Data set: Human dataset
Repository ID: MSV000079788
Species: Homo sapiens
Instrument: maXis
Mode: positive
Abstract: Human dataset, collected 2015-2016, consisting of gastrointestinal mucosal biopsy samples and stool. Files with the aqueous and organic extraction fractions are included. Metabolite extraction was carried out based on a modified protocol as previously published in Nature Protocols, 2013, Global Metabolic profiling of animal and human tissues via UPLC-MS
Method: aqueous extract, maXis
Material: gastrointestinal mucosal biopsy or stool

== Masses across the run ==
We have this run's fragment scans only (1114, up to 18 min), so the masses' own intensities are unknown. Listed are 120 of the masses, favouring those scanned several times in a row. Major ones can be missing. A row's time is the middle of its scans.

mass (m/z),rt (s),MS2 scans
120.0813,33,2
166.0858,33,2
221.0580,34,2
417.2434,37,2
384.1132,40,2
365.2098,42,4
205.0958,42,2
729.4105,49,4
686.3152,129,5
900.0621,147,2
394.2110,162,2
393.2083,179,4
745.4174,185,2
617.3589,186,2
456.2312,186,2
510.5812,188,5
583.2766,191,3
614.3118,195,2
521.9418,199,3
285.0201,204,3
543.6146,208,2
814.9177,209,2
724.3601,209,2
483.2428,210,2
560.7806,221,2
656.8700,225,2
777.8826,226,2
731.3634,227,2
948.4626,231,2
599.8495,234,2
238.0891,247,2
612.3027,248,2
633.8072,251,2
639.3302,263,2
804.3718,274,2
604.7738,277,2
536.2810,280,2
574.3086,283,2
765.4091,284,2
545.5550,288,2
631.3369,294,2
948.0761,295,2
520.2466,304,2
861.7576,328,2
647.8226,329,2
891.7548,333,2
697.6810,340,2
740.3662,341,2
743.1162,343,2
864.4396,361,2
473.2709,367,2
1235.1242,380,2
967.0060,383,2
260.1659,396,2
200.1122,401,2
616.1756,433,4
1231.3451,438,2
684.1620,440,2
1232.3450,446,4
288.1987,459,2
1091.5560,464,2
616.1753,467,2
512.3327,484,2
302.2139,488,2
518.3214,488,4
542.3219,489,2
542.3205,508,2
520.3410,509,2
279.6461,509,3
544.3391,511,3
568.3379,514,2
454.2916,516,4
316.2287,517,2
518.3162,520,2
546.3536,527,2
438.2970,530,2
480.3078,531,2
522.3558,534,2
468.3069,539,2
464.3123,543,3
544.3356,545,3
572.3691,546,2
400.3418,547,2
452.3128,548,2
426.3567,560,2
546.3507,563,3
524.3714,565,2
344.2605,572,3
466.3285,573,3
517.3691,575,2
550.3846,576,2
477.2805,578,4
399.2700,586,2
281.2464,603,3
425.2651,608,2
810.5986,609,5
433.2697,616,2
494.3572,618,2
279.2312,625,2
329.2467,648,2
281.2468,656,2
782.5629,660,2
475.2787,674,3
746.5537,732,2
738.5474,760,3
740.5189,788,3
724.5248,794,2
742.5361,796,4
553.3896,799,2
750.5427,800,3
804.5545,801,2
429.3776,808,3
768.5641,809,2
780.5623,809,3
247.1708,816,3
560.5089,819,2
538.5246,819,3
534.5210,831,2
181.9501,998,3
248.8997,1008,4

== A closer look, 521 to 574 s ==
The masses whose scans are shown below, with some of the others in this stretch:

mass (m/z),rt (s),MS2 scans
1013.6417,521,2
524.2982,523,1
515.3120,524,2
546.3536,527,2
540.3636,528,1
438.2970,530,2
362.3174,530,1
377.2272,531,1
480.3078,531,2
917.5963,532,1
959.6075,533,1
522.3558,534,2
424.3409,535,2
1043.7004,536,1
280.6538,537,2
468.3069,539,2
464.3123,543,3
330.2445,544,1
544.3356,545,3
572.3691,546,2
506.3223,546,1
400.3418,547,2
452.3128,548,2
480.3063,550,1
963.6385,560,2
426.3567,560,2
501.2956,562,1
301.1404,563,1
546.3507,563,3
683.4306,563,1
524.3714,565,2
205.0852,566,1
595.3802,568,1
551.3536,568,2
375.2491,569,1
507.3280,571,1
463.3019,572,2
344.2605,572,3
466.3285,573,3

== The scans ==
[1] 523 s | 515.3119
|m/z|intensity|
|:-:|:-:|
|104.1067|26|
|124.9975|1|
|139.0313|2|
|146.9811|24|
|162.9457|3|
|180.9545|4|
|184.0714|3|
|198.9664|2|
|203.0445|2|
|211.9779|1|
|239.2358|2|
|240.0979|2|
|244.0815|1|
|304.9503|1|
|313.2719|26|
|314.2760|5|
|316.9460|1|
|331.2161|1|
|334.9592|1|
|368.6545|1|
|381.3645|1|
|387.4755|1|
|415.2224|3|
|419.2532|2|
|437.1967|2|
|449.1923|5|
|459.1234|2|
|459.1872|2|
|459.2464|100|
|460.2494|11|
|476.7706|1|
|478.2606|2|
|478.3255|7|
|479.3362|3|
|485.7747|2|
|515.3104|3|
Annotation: Precursor loses C4H8 to 459.2464. Low-mass fragments fit 104.1067 C5H14NO+. Possible markers: 104.1067 (choline).

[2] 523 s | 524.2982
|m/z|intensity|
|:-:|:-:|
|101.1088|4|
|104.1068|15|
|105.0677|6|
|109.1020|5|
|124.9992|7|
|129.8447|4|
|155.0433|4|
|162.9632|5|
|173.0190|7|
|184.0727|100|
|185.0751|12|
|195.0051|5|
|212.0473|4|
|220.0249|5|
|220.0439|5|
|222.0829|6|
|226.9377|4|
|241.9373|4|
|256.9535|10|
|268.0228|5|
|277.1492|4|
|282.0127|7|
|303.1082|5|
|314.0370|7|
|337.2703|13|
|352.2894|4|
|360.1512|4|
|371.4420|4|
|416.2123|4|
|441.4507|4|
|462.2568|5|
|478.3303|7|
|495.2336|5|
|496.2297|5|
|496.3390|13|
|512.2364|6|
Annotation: Ion formula probably C24H47NO9P+. Likely class: Glycerophospholipids.
Annotated peaks:
  104.1068 C5H14NO+
  109.1020 C8H13+
  124.9992 C2H6O4P+
  173.0190 C3H10O6P+
  184.0727 C5H15NO4P+
  220.0249 C10H6NO5+
  337.2703 C21H37O3+
  462.2568 C22H41NO7P+

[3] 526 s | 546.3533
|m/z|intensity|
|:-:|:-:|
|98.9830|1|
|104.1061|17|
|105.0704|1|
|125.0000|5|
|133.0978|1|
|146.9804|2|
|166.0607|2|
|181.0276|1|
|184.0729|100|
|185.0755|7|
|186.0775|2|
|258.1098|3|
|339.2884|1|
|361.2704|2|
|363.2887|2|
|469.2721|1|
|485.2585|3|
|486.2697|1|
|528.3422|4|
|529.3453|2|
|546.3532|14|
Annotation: A weak lead: LPC 20:3, C28H52NO7P, [M+H]+.
Annotated peaks:
  104.1061 C5H14NO+
  125.0000 C2H6O4P+
  184.0729 C5H15NO4P+
  528.3422 C28H51NO6P+
  546.3532 precursor

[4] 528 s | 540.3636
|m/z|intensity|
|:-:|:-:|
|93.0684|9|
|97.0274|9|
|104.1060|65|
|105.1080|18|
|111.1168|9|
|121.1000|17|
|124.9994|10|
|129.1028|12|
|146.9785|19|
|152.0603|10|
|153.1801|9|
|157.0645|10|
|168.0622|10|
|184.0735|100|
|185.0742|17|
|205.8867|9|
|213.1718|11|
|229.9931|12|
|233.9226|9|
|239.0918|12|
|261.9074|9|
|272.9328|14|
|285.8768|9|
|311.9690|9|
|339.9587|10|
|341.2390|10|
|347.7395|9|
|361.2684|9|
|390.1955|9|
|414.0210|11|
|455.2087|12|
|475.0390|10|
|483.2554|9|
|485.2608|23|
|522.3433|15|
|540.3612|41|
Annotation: Ion formula probably C26H55NO8P+.
Annotated peaks:
  93.0684 C7H9+
  97.0274 C5H5O2+
  104.1060 C5H14NO+
  111.1168 C8H15+
  121.1000 C9H13+
  124.9994 C2H6O4P+
  157.0645 C11H9O+
  239.0918 C12H15O5+
  540.3612 precursor

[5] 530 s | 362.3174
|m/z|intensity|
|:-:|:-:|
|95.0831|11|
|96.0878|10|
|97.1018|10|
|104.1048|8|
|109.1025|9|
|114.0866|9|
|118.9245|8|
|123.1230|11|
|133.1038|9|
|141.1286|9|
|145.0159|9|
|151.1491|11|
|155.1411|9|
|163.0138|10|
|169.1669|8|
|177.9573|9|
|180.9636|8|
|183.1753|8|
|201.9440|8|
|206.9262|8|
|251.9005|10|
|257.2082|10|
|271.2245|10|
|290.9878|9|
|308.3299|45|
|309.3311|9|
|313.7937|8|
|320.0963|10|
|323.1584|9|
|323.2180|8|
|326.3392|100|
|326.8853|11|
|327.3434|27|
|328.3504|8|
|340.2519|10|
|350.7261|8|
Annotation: Precursor loses HCl to 326.3392. Low-mass fragments fit 151.1491 C11H19+, 109.1025 C8H13+, 97.1018 C7H13+.

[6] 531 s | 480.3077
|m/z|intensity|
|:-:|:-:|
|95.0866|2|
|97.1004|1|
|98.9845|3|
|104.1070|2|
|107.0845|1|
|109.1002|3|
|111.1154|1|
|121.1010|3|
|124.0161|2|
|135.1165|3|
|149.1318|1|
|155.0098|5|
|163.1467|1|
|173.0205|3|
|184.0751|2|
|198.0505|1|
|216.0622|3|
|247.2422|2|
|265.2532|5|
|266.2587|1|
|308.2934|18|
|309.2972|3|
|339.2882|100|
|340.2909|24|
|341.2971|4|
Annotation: Level 3: LPE 18:1 | C23H46NO7P | [M+H]+.
Annotated peaks:
  155.0098 C3H8O5P+
  265.2532 C18H33O+
  308.2934 C20H38NO+
  339.2882 C21H39O3+

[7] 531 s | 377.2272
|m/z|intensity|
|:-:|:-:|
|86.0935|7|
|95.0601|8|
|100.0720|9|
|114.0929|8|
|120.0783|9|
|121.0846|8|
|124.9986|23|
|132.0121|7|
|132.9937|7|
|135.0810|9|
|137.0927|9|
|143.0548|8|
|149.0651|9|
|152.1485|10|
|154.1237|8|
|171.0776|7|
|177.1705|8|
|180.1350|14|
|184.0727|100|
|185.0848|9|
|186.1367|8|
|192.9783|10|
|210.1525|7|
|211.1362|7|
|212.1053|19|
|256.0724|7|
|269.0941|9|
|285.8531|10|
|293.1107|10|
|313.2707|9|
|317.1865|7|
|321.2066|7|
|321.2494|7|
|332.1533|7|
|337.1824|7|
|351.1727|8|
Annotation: Low-mass fragments fit 121.0846 C5H13O3+, 114.0929 C6H12NO+.

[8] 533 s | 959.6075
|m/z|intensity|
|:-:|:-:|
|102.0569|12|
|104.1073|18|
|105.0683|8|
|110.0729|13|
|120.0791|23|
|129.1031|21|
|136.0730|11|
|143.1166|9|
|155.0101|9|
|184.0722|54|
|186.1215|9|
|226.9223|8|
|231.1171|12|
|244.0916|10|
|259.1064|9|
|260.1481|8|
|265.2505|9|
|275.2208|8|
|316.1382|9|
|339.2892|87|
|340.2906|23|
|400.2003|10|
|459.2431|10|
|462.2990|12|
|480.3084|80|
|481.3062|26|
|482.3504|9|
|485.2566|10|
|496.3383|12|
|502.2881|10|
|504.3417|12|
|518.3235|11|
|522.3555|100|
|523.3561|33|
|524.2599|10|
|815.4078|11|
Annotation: Comes out with scan 6, and together they fit one molecule, C23H46NO7P, as [M+H]+ there and [2M+H]+ here. The ion is then C46H93N2O14P2+.
Annotated peaks:
  104.1073 C5H14NO+
  105.0683 C8H9+
  143.1166 C7H15N2O+
  184.0722 C5H15NO4P+
  244.0916 C7H19NO6P+
  260.1481 C12H22NO5+
  265.2505 C18H33O+
  275.2208 C15H31O4+

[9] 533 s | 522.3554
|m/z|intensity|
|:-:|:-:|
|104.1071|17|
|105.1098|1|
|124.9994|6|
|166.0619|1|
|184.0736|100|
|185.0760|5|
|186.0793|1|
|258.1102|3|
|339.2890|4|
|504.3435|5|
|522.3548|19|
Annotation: Fragments are those of a lysophosphatidylcholine. Mass fits LPC 18:1, C26H52NO7P, as [M+H]+.
Annotated peaks:
  104.1071 C5H14NO+
  124.9994 C2H6O4P+
  339.2890 C21H39O3+
  504.3435 C26H51NO6P+
  522.3548 precursor

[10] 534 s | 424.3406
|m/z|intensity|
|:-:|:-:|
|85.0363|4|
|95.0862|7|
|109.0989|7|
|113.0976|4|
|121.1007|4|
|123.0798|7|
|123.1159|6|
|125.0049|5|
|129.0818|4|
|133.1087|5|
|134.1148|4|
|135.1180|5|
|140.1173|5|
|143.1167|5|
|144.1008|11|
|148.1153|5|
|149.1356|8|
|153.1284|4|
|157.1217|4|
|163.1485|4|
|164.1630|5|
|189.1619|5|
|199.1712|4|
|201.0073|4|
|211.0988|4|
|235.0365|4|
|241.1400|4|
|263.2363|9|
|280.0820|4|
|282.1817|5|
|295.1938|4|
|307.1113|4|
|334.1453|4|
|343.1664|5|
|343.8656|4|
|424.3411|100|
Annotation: The ion is C25H46NO4+. This scan alone may not settle the call.

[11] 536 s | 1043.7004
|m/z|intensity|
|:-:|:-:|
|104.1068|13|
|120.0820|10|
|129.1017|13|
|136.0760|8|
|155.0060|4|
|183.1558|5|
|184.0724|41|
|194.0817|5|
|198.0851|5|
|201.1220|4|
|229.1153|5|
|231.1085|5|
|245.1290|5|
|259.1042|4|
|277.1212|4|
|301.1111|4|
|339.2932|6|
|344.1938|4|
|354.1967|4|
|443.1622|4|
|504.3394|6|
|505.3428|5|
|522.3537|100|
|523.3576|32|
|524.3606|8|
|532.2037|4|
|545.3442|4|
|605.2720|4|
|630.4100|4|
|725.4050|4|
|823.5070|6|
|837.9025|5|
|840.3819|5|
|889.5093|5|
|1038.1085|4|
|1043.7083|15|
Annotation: Appears at about the same time as scan 9, and together they fit one molecule, C26H52NO7P, as [M+H]+ there and [2M+H]+ here. The ion is then C52H105N2O14P2+.

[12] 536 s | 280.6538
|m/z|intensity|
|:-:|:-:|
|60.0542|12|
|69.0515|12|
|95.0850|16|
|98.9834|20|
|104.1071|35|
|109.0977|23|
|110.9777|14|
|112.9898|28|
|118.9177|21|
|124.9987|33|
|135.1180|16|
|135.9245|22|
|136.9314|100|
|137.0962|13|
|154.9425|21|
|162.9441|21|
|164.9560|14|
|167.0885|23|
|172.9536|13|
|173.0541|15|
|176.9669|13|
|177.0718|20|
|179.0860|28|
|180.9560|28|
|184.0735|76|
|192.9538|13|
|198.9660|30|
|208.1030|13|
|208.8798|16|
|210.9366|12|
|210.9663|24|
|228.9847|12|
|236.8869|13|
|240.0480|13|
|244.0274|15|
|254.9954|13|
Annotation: Likely inorganic or metal-containing ion. This scan alone may not settle the call.

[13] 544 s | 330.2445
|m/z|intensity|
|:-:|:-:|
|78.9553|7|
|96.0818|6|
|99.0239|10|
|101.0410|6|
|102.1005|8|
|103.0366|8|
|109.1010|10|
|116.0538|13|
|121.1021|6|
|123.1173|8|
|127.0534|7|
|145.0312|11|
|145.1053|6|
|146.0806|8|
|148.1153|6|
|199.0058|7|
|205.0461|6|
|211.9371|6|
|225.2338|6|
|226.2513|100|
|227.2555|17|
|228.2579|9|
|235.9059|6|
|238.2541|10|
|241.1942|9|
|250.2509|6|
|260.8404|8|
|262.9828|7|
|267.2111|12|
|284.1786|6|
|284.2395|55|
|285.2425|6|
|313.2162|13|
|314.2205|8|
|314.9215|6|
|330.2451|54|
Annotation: Ion formula probably C18H36NO2S+. This scan alone may not settle the call.
Annotated peaks:
  96.0818 C6H10N+
  101.0410 C5H9S+
  109.1010 C8H13+
  116.0538 C5H10NS+
  121.1021 C9H13+
  123.1173 C9H15+
  145.0312 C6H9O2S+
  145.1053 C8H17S+
  148.1153 C7H18NS+
  226.2513 C15H32N+
  238.2541 C16H32N+
  250.2509 C17H32N+
  267.2111 C17H31S+
  284.2395 C17H34NS+
  313.2162 C18H33O2S+
  330.2451 precursor

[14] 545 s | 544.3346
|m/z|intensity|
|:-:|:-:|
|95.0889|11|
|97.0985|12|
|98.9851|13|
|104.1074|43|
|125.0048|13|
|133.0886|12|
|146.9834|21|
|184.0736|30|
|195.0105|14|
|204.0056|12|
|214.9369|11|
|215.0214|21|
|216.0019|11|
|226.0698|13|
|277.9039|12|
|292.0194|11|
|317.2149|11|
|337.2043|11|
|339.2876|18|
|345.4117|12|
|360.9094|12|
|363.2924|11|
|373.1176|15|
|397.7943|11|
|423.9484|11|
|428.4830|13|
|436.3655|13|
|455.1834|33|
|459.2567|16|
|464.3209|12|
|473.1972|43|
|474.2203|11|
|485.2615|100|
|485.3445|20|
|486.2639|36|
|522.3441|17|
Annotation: Ion formula probably C26H52NNaO7P+. This scan alone may not settle the call.

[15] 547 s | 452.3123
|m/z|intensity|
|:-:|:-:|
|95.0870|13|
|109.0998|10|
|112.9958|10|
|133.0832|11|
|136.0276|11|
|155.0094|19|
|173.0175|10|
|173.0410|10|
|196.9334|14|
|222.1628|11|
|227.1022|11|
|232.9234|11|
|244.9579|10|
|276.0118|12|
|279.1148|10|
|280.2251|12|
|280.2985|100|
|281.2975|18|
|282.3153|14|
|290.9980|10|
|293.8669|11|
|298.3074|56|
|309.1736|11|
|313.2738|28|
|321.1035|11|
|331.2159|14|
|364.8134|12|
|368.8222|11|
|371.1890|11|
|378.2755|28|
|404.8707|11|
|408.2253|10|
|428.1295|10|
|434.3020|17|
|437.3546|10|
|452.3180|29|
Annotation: Ion formula probably C22H47NO6P+.
Annotated peaks:
  95.0870 C7H11+
  109.0998 C8H13+
  155.0094 C3H8O5P+
  227.1022 C8H20O5P+
  280.2985 C19H38N+
  282.3153 C19H40N+
  298.3074 C19H40NO+
  313.2738 C19H37O3+
  378.2755 C19H41NO4P+
  434.3020 C22H45NO5P+
  452.3180 precursor

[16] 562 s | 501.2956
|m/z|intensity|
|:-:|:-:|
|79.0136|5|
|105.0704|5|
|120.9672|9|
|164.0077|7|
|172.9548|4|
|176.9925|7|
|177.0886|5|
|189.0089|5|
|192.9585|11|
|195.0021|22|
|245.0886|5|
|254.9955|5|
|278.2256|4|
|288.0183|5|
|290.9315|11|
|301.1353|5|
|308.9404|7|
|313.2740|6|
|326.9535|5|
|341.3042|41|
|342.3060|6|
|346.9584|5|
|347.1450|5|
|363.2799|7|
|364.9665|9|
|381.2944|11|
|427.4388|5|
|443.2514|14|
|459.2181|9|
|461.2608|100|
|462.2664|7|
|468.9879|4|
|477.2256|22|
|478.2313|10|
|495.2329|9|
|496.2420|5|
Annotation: Ion formula probably C24H47NaO7P+. This ion alone may not settle the call.
Annotated peaks:
  79.0136 C3H4NaO+
  105.0704 C8H9+
  120.9672 C2H2O4P+
  195.0021 C3H9NaO6P+
  245.0886 C9H19NaO4P+
  313.2740 C19H37O3+
  341.3042 C21H41O3+

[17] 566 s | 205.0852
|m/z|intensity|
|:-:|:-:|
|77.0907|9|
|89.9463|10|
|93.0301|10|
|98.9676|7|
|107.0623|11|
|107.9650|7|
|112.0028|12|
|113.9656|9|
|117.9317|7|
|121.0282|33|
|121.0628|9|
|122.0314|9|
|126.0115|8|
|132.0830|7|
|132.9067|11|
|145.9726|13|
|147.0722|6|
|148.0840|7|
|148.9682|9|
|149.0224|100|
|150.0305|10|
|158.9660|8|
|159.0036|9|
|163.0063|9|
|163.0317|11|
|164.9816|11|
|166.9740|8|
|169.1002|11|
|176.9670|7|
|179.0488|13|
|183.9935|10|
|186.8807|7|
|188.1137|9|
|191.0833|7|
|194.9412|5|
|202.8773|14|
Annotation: Ion formula probably C12H13O3+.
Annotated peaks:
  121.0282 C7H5O2+
  121.0628 C8H9O+
  149.0224 C8H5O3+

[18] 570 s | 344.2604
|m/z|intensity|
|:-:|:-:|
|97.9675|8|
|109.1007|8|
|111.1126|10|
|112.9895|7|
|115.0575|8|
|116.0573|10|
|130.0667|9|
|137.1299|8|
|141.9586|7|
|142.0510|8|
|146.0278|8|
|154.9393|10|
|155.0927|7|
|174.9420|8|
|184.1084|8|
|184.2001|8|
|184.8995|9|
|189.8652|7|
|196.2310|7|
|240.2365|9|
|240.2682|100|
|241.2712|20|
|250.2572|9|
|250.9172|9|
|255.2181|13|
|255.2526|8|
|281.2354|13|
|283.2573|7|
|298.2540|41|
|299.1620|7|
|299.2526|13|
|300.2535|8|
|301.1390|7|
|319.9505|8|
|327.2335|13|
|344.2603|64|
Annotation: C19H38NO2S+; most likely C19H37NO2S as [M+H]+. No structure assigned. Likely class: Carboxylic acids and derivatives. This scan alone may not settle the call.
Annotated peaks:
  109.1007 C8H13+
  115.0575 C6H11S+
  146.0278 C5H8NO2S+
  240.2682 C16H34N+
  298.2540 C18H36NS+
  327.2335 C19H35O2S+
  344.2603 precursor
Possible structures for C19H37NO2S [M+H]+ (probability):
  CCCCCCCCCCCCCCCC1NC(C(=O)O)CS1 (in silico), p=0.17
  other, p=0.83

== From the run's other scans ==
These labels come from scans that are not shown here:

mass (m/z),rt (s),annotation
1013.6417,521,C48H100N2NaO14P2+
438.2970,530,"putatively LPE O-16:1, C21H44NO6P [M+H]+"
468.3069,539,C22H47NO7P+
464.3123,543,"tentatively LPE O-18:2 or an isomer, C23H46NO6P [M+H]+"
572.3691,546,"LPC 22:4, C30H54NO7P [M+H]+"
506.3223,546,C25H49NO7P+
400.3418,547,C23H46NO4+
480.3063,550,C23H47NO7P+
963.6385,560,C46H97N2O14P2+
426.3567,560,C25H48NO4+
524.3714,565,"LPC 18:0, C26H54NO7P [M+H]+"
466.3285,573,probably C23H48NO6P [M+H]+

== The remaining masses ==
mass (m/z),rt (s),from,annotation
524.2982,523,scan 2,tentatively C24H47NO9P+
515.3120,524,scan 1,unassigned
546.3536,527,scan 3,"tentatively LPC 20:3, C28H52NO7P [M+H]+"
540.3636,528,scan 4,tentatively C26H55NO8P+
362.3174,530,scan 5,unassigned
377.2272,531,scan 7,unassigned
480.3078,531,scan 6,"LPE 18:1, C23H46NO7P [M+H]+"
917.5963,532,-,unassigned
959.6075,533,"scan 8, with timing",probably [2M+H]+ of the molecule that gives 480.3078 (LPE 18:1)
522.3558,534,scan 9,"LPC 18:1, C26H52NO7P [M+H]+"
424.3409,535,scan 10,probably C25H46NO4+
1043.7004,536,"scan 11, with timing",probably [2M+H]+ of the molecule that gives 522.3558 (LPC 18:1)
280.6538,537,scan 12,probably an inorganic or metal-containing ion
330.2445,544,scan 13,tentatively C18H36NO2S+
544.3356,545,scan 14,tentatively C26H52NNaO7P+
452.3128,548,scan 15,tentatively C22H47NO6P+
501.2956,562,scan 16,tentatively C24H47NaO7P+
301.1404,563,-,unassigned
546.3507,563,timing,probably [M+Na]+ of the molecule that gives 524.3714 (LPC 18:0)
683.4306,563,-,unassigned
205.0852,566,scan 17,tentatively C12H13O3+
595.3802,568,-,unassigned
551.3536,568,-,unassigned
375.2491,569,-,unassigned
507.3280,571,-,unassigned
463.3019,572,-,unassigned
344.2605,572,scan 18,probably C19H37NO2S [M+H]+

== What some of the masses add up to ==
- At 531 s, 2 masses probably come from one molecule, LPE 18:1 (C23H46NO7P): 480.3078 [M+H]+ and 959.6075 [2M+H]+.
- At 534 s, 2 masses probably come from one molecule, LPC 18:1 (C26H52NO7P): 522.3558 [M+H]+ and 1043.7004 [2M+H]+.
- At 565 s, 2 masses probably come from one molecule, LPC 18:0 (C26H54NO7P): 524.3714 [M+H]+ and 546.3507 [M+Na]+.